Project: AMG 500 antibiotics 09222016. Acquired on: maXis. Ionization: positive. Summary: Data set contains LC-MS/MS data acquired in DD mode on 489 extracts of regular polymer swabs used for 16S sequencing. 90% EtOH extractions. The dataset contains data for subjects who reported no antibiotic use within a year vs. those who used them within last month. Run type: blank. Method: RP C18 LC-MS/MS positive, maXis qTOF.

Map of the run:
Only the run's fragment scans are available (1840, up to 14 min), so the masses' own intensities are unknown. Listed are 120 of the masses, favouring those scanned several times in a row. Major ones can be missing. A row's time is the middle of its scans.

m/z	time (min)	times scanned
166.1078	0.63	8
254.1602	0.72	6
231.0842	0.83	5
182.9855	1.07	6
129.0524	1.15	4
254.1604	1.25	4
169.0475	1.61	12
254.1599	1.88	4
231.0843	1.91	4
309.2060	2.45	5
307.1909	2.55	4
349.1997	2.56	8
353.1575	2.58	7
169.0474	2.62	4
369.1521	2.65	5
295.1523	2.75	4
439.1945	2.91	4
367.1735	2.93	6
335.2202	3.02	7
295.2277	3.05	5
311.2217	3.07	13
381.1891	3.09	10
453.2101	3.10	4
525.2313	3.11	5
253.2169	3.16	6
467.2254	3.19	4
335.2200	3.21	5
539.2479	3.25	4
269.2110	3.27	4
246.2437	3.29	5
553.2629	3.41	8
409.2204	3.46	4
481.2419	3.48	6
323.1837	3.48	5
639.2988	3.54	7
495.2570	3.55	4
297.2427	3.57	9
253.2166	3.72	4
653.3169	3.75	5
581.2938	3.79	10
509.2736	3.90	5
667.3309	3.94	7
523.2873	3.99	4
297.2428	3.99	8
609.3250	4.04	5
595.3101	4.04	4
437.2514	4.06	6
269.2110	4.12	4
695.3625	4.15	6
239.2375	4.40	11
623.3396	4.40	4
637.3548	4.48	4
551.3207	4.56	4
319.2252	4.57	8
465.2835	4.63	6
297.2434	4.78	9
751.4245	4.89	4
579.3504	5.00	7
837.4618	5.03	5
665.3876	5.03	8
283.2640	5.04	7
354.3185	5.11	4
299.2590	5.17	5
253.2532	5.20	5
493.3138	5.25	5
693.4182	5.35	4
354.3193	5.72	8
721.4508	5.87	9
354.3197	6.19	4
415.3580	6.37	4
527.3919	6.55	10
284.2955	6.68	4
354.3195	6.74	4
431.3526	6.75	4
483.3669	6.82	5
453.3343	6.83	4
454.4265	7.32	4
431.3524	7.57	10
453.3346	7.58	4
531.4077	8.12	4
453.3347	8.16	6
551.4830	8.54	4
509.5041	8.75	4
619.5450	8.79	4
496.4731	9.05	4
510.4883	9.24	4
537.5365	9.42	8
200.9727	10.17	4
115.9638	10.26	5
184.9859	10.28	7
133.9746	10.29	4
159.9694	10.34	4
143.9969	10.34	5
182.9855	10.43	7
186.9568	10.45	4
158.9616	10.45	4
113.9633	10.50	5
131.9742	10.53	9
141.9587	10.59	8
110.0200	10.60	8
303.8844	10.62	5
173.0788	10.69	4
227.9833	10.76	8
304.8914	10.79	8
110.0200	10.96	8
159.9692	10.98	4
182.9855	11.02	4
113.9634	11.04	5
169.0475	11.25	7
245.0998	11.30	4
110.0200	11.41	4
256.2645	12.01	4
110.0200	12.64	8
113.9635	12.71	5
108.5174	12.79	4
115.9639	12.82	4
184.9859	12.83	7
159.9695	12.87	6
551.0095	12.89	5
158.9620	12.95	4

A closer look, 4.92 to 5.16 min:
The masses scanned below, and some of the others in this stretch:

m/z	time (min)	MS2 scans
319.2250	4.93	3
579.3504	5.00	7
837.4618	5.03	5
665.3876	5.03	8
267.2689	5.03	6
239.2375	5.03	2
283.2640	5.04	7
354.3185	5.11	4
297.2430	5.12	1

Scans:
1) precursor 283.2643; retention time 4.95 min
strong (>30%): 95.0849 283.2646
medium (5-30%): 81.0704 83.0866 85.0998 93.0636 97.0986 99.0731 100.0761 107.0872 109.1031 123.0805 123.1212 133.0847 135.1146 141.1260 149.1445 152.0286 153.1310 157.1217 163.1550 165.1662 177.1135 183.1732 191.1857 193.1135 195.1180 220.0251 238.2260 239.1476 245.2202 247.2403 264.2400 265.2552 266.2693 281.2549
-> Best ion formula, uncertain: C18H35O2+.

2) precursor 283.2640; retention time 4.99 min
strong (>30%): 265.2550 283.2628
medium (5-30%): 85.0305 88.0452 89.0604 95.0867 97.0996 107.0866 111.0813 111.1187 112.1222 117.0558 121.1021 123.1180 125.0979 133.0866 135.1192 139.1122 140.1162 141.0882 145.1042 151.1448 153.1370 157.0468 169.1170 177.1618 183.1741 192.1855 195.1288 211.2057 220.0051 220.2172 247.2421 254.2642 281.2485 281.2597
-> Composition C18H35O2+; not identified further. A better scan would help confirm this.

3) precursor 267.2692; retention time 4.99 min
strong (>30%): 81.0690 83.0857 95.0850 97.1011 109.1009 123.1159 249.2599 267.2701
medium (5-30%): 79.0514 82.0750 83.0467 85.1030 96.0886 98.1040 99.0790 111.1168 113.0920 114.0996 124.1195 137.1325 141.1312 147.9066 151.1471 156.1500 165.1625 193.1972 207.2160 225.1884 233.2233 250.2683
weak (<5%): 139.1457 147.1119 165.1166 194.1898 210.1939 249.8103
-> Composition C18H35O+; not identified further. Estimated probability 1.00.
Fragment ions: 81.0690 C6H9+; 83.0857 C6H11+; 95.0850 C7H11+; 97.1011 C7H13+; 109.1009 C8H13+; 111.1168 C8H15+; 123.1159 C9H15+; 137.1325 C10H17+; 151.1471 C11H19+; 267.2701 precursor

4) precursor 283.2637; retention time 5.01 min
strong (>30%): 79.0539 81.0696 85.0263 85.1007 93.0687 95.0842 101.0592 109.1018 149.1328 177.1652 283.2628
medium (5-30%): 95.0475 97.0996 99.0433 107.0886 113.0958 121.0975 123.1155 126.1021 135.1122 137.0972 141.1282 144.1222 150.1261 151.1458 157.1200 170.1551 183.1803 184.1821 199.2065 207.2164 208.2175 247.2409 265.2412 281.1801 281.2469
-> Composition C18H35O2+; not identified further.

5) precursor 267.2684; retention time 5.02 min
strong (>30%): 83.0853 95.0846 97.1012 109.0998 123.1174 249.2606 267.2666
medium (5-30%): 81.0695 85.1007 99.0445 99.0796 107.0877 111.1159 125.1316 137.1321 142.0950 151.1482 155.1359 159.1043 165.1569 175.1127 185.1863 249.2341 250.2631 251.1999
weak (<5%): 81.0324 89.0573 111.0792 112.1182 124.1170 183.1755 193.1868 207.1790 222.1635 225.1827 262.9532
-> Composition C18H35O+; not identified further. Estimated probability 1.00.
Fragment ions: 81.0695 C6H9+; 83.0853 C6H11+; 85.1007 C6H13+; 95.0846 C7H11+; 97.1012 C7H13+; 99.0796 C6H11O+; 111.1159 C8H15+; 123.1174 C9H15+; 125.1316 C9H17+; 137.1321 C10H17+; 151.1482 C11H19+; 267.2666 precursor

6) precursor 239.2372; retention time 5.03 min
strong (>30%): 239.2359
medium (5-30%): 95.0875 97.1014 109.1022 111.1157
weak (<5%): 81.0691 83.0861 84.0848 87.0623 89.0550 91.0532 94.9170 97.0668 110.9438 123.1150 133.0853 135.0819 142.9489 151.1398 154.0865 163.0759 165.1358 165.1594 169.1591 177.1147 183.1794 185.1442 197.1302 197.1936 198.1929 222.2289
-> Likely formula C16H30O ([M+H]+, ion C16H31O+).

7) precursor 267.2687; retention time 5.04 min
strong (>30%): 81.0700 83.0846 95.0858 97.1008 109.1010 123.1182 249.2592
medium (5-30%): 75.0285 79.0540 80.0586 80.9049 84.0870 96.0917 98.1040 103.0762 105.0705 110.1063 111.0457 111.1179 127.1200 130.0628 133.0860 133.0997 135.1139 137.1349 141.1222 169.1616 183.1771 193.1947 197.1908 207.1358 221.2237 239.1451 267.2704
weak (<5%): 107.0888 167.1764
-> Best ion formula, uncertain: C18H35O+. This spectrum alone may not be enough to confirm it. Estimated probability 0.66.
Fragment ions: 79.0540 C6H7+; 81.0700 C6H9+; 83.0846 C6H11+; 95.0858 C7H11+; 97.1008 C7H13+; 109.1010 C8H13+; 193.1947 C14H25+ (loss of C4H10O); 197.1908 C13H25O+ (loss of C5H10); 267.2704 precursor

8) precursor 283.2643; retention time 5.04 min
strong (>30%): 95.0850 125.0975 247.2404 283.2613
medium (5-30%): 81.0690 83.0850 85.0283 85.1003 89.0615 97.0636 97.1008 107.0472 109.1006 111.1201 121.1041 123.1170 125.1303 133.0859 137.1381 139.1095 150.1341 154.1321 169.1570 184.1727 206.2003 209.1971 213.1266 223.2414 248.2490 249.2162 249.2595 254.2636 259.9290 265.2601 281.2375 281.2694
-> Best ion formula, uncertain: C18H35O2+.

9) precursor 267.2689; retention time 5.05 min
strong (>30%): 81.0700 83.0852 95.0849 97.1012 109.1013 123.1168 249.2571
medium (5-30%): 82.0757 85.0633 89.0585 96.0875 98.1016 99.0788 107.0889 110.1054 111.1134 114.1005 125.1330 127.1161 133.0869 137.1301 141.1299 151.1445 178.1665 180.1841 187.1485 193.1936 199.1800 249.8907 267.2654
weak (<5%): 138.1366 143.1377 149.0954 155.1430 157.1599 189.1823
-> Composition C18H35O+; not identified further. Estimated probability 1.00.
Fragment ions: 81.0700 C6H9+; 83.0852 C6H11+; 95.0849 C7H11+; 97.1012 C7H13+; 109.1013 C8H13+; 123.1168 C9H15+; 125.1330 C9H17+; 155.1430 C10H19O+; 249.2571 C18H33+ (loss of H2O); 267.2654 precursor

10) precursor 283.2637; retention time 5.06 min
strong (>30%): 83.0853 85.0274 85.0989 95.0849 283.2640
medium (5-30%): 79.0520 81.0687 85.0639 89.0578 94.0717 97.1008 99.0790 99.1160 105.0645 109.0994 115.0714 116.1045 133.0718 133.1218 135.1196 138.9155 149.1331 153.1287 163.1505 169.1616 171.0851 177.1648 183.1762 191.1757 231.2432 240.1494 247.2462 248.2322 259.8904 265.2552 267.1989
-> Composition C18H35O2+; not identified further.

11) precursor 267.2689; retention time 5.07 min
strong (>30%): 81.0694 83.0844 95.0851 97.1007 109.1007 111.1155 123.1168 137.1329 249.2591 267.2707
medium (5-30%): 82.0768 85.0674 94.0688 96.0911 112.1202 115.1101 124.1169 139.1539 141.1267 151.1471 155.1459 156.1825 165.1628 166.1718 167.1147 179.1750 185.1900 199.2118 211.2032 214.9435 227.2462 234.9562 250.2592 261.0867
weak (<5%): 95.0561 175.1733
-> Composition C18H35O+; not identified further. Estimated probability 1.00.
Fragment ions: 81.0694 C6H9+; 83.0844 C6H11+; 95.0851 C7H11+; 97.1007 C7H13+; 109.1007 C8H13+; 123.1168 C9H15+; 137.1329 C10H17+; 141.1267 C9H17O+; 151.1471 C11H19+; 165.1628 C12H21+; 185.1900 C12H25O+ (loss of C6H10); 249.2591 C18H33+ (loss of H2O); 267.2707 precursor

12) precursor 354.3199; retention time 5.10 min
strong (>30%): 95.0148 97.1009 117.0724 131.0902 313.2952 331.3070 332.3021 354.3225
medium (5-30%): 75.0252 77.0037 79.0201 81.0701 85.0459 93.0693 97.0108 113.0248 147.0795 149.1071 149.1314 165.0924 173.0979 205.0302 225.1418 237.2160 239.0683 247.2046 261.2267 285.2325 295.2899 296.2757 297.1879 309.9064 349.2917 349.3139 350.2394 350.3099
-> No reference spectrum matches. No confident formula. By mass alone: 149.1071 C9H13N2+, 97.1009 C7H13+, 93.0693 C7H9+, 81.0701 C6H9+.

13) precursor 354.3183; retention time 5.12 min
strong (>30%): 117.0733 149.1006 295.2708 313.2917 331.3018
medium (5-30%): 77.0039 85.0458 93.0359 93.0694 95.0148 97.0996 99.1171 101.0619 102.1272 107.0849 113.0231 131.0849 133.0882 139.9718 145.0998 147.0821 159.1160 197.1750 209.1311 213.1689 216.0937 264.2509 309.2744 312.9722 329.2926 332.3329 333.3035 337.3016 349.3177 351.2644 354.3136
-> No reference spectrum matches. No confident formula. By mass alone: 131.0849 C10H11+, 113.0231 C5H5O3+, 107.0849 C8H11+, 102.1272 C6H16N+, 99.1171 C7H15+, 93.0694 C7H9+.

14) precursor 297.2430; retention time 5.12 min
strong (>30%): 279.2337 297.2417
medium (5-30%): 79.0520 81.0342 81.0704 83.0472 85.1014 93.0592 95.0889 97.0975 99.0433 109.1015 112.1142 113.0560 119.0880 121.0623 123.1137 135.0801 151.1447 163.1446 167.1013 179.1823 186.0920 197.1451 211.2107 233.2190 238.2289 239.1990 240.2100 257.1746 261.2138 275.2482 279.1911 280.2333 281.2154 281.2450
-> Composition C18H33O3+; not identified further.

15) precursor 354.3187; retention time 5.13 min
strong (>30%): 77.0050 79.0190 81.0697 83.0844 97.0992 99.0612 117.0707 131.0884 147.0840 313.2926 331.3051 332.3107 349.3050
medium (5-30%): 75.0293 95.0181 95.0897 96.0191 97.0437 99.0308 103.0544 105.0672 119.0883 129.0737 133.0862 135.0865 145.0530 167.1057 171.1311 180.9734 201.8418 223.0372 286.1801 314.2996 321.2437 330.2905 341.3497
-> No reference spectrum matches. No confident formula. By mass alone: 133.0862 C6H13O3+, 117.0707 C9H9+, 103.0544 C8H7+, 83.0844 C6H11+, 81.0697 C6H9+. Commonly read as 133.0862 (polyethylene glycol unit), though other structures fit.

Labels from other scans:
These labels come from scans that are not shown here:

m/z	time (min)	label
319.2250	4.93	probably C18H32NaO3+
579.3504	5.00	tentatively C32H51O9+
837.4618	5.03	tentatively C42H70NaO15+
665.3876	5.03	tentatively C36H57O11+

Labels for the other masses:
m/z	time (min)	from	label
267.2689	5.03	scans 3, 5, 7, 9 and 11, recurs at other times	C18H35O+ (perhaps background, or a peak's tail)
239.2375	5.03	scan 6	probably C16H30O [M+H]+
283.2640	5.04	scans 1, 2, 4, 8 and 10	tentatively C18H35O2+
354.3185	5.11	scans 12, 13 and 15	unassigned
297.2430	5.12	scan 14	probably C18H33O3+